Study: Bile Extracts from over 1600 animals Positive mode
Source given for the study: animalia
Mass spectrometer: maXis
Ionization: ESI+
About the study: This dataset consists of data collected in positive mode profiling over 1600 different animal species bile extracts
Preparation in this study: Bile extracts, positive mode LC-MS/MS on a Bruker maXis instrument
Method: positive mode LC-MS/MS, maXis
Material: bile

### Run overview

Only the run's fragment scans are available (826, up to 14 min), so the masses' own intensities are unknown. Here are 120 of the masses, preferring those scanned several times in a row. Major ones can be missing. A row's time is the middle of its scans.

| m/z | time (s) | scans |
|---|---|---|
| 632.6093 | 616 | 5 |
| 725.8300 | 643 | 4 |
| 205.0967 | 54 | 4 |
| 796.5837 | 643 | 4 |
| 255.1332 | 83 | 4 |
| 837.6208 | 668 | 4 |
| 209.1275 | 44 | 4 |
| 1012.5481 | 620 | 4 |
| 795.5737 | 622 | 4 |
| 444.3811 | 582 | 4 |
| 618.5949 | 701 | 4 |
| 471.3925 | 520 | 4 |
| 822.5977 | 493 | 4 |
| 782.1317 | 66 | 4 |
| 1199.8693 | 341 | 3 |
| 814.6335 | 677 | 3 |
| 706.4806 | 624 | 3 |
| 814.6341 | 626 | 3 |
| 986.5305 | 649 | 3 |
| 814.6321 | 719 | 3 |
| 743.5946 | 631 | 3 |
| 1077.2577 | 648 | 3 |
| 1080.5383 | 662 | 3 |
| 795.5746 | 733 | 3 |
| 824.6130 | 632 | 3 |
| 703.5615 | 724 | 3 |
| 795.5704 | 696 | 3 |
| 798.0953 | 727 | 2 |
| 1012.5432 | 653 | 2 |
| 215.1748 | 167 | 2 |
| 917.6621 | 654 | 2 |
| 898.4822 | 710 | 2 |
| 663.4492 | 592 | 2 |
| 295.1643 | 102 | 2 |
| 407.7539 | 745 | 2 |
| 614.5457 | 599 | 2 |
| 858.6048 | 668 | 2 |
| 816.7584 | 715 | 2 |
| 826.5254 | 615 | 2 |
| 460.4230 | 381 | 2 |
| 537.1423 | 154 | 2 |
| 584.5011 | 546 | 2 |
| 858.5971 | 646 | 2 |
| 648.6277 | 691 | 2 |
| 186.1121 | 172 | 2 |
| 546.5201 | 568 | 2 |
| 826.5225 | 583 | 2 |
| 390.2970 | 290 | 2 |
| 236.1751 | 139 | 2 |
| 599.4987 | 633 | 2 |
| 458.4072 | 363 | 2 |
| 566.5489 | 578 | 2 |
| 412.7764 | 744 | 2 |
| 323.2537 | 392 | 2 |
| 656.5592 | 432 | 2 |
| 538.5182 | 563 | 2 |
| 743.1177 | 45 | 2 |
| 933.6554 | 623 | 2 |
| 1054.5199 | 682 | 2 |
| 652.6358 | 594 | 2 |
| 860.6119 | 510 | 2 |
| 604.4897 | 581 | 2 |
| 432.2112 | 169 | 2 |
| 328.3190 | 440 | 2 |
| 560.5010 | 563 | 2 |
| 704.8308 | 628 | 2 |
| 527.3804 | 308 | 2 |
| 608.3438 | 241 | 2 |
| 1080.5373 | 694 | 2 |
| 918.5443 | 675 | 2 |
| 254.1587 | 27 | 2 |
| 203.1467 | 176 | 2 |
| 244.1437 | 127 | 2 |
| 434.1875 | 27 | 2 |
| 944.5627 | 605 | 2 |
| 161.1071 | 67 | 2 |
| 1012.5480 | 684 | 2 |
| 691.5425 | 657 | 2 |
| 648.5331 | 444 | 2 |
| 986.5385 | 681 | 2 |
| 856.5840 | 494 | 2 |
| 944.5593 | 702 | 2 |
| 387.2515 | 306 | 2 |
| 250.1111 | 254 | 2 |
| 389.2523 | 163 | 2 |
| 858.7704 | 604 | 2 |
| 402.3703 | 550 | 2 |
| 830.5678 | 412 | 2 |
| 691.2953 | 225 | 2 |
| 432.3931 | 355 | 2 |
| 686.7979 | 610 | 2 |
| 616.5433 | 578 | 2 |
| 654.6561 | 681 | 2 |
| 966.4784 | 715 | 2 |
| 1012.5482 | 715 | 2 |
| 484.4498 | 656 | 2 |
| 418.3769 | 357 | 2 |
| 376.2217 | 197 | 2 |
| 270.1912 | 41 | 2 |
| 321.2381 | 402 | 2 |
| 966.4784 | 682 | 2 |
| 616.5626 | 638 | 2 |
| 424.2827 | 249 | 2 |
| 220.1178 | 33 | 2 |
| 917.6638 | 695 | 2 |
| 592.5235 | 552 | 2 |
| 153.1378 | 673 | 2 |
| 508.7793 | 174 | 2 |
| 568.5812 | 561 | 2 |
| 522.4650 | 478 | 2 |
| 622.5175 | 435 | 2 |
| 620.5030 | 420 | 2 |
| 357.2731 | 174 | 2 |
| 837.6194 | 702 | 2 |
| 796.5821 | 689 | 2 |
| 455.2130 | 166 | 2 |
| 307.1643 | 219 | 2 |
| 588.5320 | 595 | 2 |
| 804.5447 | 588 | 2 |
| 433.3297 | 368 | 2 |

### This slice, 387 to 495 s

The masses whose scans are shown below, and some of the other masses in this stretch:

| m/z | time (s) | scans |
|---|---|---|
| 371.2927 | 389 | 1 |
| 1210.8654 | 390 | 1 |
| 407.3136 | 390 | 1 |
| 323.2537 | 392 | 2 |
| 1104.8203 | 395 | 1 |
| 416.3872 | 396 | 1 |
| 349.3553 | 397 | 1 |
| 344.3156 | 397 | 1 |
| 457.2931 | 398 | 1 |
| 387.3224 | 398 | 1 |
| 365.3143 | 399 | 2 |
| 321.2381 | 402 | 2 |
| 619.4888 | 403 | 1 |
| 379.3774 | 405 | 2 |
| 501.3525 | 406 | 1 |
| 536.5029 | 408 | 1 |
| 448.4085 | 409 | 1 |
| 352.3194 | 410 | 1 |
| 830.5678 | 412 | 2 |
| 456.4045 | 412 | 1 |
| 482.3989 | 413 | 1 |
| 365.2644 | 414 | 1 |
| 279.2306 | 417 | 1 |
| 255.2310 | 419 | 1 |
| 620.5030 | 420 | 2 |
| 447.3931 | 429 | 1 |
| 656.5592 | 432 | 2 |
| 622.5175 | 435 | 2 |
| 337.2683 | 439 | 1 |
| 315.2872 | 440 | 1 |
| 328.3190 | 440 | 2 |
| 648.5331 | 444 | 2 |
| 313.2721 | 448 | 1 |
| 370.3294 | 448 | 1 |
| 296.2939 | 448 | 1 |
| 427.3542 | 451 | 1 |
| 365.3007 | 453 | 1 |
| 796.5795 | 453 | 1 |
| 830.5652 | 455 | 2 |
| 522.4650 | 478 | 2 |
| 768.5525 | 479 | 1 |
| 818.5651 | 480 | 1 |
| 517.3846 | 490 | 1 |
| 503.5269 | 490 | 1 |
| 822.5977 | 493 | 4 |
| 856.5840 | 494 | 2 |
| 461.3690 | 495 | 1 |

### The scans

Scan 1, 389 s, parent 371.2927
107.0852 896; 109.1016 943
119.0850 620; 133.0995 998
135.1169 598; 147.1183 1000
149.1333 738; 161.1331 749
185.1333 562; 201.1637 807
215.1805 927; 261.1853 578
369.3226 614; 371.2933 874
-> Ion formula C25H39O2+; adduct and structure open. (p = 1.00).
Assigned peaks:
  371.2933 C25H39O2+ (precursor)
  261.1853 C17H25O2+
  215.1805 C16H23+
  201.1637 C15H21+
  185.1333 C14H17+
  161.1331 C12H17+
  149.1333 C11H17+
  135.1169 C10H15+
  133.0995 C10H13+
  119.0850 C9H11+
  109.1016 C8H13+
  107.0852 C8H11+

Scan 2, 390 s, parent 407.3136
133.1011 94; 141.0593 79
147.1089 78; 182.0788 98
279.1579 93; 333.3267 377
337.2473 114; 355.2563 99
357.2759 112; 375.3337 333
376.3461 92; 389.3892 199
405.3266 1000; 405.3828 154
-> Ion formula C25H43O4+; adduct and structure open. A better scan would help confirm this. Much of the strong signal is not assigned to this ion.

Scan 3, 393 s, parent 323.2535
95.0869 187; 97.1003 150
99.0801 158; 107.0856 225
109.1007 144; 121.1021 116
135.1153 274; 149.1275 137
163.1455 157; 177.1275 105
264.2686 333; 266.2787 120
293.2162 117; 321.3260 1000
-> By mass alone: 121.1021 C9H13+, 107.0856 C8H11+, 97.1003 C7H13+, 95.0869 C7H11+.

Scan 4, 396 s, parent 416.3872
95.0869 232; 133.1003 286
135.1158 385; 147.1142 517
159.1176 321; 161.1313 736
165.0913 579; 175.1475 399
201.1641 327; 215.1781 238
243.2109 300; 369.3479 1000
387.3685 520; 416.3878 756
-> Ion formula probably C28H50NO+. (p = 0.52).
Assigned peaks:
  416.3878 C28H50NO+ (precursor)
  369.3479 C27H45+ (loss of CH5NO)
  243.2109 C18H27+
  215.1781 C16H23+
  201.1641 C15H21+
  175.1475 C13H19+
  161.1313 C12H17+
  159.1176 C12H15+
  135.1158 C10H15+
  133.1003 C10H13+
  95.0869 C7H11+

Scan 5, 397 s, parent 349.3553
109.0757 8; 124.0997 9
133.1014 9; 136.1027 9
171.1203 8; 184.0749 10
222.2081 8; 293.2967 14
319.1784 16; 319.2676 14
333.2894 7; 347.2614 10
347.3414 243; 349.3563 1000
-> Formula candidates: C23H45N2+ 0.28.

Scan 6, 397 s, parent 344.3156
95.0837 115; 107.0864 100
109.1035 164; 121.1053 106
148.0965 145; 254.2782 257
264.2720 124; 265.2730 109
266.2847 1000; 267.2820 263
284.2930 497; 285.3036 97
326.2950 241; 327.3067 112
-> Tentatively the lipid Cer 20:0;O2 (C20H41NO3, [M+H]+). (p = 0.58).
Assigned peaks:
  284.2930 C18H38NO+ (loss of C2H4O2)
  266.2847 C18H36N+ (loss of C2H6O3)
  148.0965 C6H14NO3+
  107.0864 C8H11+

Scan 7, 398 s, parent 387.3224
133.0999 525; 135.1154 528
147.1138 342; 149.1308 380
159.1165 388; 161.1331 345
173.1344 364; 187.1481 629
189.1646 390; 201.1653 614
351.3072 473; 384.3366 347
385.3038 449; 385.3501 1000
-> Ion formula probably C26H43O2+. (p = 0.56).
Chance of each structure for C26H42O2 [M+H]+:
  CC(=O)CCCC(C)C1CCC2C3CC=C4CC(O)CCC4(C)C3CCC12C (16%)
  CCC(=O)CCC(C)C1CCC2C3CC=C4CC(O)CCC4(C)C3CCC12C (9%)
  CC(=O)CCC(C)C1CCC2C3CC=C4CC(C)(O)CCC4(C)C3CCC12C (5%)
  not listed (70%)
Assigned peaks:
  351.3072 C26H39+ (loss of 2 H2O)
  201.1653 C15H21+
  189.1646 C14H21+
  187.1481 C14H19+
  161.1331 C12H17+
  159.1165 C12H15+
  149.1308 C11H17+
  135.1154 C10H15+
  133.0999 C10H13+

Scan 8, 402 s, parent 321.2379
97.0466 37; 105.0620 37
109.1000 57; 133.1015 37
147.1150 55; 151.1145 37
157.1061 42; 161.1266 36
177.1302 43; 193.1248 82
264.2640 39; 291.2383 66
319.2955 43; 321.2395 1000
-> Ion formula probably C20H33O3+. A better scan would help confirm this.

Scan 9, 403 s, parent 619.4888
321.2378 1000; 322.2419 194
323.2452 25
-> Ion formula probably C36H68NaO6+. (p = 0.82).
Assigned peaks:
  321.2378 C18H34NaO3+

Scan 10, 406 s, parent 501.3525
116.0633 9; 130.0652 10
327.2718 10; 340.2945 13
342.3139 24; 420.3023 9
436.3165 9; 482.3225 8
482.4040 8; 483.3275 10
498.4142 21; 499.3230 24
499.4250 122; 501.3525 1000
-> By mass alone: 130.0652 C9H8N+.

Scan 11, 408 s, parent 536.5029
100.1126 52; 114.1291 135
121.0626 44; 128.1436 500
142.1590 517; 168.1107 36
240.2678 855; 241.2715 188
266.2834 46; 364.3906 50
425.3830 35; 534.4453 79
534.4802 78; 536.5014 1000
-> Formula candidates: C34H66NO3+ 0.75. Top candidate: [M+H]+ of C34H65NO3. Assuming C34H66NO3+: assigned ions: 364.3906 C25H50N+, 266.2834 C18H36N+, 240.2678 C16H34N+, 142.1590 C9H20N+, 128.1436 C8H18N+, 100.1126 C6H14N+.

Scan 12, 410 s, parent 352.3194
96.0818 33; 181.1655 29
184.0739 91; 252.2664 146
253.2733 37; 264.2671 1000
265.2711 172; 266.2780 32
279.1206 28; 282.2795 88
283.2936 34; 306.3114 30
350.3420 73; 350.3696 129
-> Ion formula probably C22H42NO2+. Another ion of the same compound would help confirm this. (p = 0.80).
Assigned peaks:
  282.2795 C18H36NO+ (loss of C4H6O)
  264.2671 C18H34N+ (loss of C4H8O2)
  252.2664 C17H34N+

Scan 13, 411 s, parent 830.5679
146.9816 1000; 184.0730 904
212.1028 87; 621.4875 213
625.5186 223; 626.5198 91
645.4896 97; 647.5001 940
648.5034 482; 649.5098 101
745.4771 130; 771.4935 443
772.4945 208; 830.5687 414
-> Ion formula C46H82NNaO8P+; adduct and structure open. (p = 0.94).
Assigned peaks:
  771.4935 C43H73NaO8P+ (loss of C3H9N)
  745.4771 C41H71NaO8P+ (loss of C5H11N)
  146.9816 C2H5NaO4P+

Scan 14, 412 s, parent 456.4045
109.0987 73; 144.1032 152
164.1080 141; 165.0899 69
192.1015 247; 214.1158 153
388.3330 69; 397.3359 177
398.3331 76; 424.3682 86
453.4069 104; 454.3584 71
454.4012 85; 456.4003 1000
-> Ion formula probably C27H54NO4+.

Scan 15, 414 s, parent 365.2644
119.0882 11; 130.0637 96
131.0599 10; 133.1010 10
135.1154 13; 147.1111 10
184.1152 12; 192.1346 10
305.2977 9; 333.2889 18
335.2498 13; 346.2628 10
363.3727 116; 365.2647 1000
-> By mass alone: 147.1111 C6H15N2O2+, 133.1010 C10H13+.

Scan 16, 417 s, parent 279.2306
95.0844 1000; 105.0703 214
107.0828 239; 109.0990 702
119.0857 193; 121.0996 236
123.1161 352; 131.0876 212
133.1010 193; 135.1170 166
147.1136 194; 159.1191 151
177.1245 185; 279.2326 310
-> Tentatively the lipid FA 18:3 (C18H30O2, [M+H]+). (p = 0.52).
Assigned peaks:
  279.2326 C18H31O2+ (precursor)
  135.1170 C10H15+
  133.1010 C10H13+
  123.1161 C9H15+
  121.0996 C9H13+
  119.0857 C9H11+
  105.0703 C8H9+
  95.0844 C7H11+

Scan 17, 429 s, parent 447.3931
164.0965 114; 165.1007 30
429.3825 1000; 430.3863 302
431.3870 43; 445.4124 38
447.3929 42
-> Ion formula probably C28H51N2O2+. (p = 0.78).
Chance of each structure for C28H50N2O2 [M+H]+:
  xestospongin c, C1CCCC2CCCN3CCC(CCCCCCC4CCCN5CCC(CC1)OC45)OC23 (16%)
  not listed (84%)
Assigned peaks:
  447.3929 C28H51N2O2+ (precursor)
  429.3825 C28H49N2O+ (loss of H2O)

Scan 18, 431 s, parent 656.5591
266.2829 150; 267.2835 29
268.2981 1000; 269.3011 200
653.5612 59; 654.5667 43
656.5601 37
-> Formula candidates: C42H74NO4+ 0.35.

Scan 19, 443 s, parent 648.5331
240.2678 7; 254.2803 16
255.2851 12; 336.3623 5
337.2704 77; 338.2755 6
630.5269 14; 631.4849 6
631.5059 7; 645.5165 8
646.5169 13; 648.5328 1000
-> Formula candidates: C43H70NO3+ 0.70. Assuming C43H70NO3+: peaks explained: 631.5059 C43H67O3+, 630.5269 C43H68NO2+, 337.2704 C21H37O3+, 336.3623 C23H46N+, 240.2678 C16H34N+. Precursor loses H2O to 630.5269.

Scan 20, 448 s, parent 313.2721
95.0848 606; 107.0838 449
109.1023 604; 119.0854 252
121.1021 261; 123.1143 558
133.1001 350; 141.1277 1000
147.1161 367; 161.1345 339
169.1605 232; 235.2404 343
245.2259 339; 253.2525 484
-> C19H37O3+; most likely C19H36O3 as [M+H]+. No structure assigned. (p = 0.92).
Assigned peaks:
  253.2525 C17H33O+ (loss of C2H4O2)
  245.2259 C18H29+
  235.2404 C17H31+ (loss of C2H6O3)
  147.1161 C11H15+
  141.1277 C9H17O+
  133.1001 C10H13+
  121.1021 C9H13+
  119.0854 C9H11+
  109.1023 C8H13+
  95.0848 C7H11+

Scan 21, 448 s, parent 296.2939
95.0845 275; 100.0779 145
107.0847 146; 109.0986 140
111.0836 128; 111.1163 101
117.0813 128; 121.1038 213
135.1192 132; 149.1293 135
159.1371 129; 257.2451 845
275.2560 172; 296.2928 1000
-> By mass alone: 111.1163 C8H15+.

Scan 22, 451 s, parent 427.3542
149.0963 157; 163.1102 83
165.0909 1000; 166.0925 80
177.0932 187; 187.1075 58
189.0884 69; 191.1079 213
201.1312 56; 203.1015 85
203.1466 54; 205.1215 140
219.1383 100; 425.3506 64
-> Ion formula C29H47O2+; adduct and structure open. (p = 0.94). Likely class: Prenol lipids.
Chance of each structure for C29H46O2 [M+H]+:
  CC(C)=CCCC(C)=CCCC(C)CCCC1(C)CCc2c(C)c(O)c(C)c(C)c2O1 (48%)
  not listed (52%)
Assigned peaks:
  219.1383 C14H19O2+
  205.1215 C13H17O2+
  191.1079 C12H15O2+
  165.0909 C10H13O2+
  163.1102 C11H15O+
  149.0963 C10H13O+

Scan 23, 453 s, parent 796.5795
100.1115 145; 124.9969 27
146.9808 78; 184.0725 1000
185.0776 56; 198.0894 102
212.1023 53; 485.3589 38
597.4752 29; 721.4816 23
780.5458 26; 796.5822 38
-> C45H83NO8P+; most likely C45H82NO8P as [M+H]+. No structure assigned. (p = 0.94). Likely class: Glycerophospholipids.
Assigned peaks:
  796.5822 C45H83NO8P+ (precursor)
  212.1023 C7H19NO4P+
  184.0725 C5H15NO4P+
  100.1115 C6H14N+

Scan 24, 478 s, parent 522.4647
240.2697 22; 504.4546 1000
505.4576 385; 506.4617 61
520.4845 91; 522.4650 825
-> Formula candidates: C31H60N3O3+ 0.10. Precursor loses H2O to 504.4546.

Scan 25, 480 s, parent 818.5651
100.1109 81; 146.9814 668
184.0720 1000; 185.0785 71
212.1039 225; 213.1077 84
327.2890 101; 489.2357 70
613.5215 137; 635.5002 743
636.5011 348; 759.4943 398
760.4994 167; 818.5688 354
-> Ion formula C45H82NNaO8P+; adduct and structure open. (p = 0.94).
Assigned peaks:
  818.5688 C45H82NNaO8P+ (precursor)
  759.4943 C42H73NaO8P+ (loss of C3H9N)
  489.2357 C25H39NaO6P+
  327.2890 C20H39O3+
  185.0785 C7H14NaO4+
  146.9814 C2H5NaO4P+
  100.1109 C6H14N+

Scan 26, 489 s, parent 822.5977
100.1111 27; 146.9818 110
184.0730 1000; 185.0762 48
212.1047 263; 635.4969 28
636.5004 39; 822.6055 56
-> C47H85NO8P+; most likely C47H84NO8P as [M+H]+. No structure assigned. (p = 0.91).
Assigned peaks:
  822.6055 C47H85NO8P+ (precursor)
  184.0730 C5H15NO4P+

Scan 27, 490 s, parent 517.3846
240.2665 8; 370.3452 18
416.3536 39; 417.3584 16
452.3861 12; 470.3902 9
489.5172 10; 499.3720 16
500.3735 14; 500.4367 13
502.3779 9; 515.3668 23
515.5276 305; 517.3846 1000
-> Ion formula C30H54NaO5+; adduct and structure open. A better scan would help confirm this.

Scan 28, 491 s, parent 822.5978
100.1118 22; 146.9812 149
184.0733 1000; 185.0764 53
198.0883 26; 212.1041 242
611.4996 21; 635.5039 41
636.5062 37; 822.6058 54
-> C47H85NO8P+; most likely C47H84NO8P as [M+H]+. No structure assigned. (p = 0.91).
Assigned peaks:
  822.6058 C47H85NO8P+ (precursor)
  635.5039 C35H72O7P+
  212.1041 C7H19NO4P+
  184.0733 C5H15NO4P+

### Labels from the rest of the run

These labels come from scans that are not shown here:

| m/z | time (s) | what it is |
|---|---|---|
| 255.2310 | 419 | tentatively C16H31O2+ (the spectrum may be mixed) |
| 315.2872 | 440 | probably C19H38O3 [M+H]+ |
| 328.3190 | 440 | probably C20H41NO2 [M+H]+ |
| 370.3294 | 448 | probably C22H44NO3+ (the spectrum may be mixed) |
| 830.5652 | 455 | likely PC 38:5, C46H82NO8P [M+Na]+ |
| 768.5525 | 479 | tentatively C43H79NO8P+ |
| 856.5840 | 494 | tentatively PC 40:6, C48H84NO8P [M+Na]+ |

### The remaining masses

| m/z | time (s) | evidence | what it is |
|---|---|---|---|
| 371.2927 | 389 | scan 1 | C25H39O2+ |
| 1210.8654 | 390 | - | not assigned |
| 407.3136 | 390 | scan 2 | probably C25H43O4+ (the spectrum may be mixed) |
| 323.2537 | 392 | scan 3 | not assigned |
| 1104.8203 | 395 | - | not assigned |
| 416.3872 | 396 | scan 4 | tentatively C28H50NO+ |
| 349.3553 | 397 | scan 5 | not assigned |
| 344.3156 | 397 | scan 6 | tentatively Cer 20:0;O2, C20H41NO3 [M+H]+ |
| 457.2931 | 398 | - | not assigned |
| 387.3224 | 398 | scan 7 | tentatively C26H43O2+ |
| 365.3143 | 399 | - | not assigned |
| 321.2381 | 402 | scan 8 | tentatively C20H33O3+ |
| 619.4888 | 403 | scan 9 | tentatively C36H68NaO6+ |
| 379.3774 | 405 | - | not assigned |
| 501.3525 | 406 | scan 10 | not assigned |
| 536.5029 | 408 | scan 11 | not assigned |
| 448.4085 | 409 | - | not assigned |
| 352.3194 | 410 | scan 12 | tentatively C22H42NO2+ |
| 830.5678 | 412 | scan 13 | C46H82NNaO8P+ |
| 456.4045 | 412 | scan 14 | tentatively C27H54NO4+ |
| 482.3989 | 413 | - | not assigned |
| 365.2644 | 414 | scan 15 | not assigned |
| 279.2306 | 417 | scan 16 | tentatively FA 18:3, C18H30O2 [M+H]+ |
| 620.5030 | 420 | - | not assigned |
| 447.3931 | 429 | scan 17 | tentatively C28H51N2O2+ |
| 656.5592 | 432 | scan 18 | not assigned |
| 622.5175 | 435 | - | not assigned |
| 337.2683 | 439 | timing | probably [M+Na]+ of the molecule that gives 315.2872 (C19H38O3) |
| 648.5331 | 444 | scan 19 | not assigned |
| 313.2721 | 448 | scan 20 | probably C19H36O3 [M+H]+ |
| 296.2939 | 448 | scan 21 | not assigned |
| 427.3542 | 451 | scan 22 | C29H47O2+ |
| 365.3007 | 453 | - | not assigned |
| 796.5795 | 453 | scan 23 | probably C45H82NO8P [M+H]+ |
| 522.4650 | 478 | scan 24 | not assigned |
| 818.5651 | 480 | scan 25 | C45H82NNaO8P+ |
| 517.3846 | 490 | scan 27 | probably C30H54NaO5+ |
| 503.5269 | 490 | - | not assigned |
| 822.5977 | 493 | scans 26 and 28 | probably C47H84NO8P [M+H]+ |
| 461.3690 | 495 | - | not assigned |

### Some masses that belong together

- At 440 s, 2 masses probably come from one molecule, C19H38O3: 315.2872 [M+H]+ and 337.2683 [M+Na]+.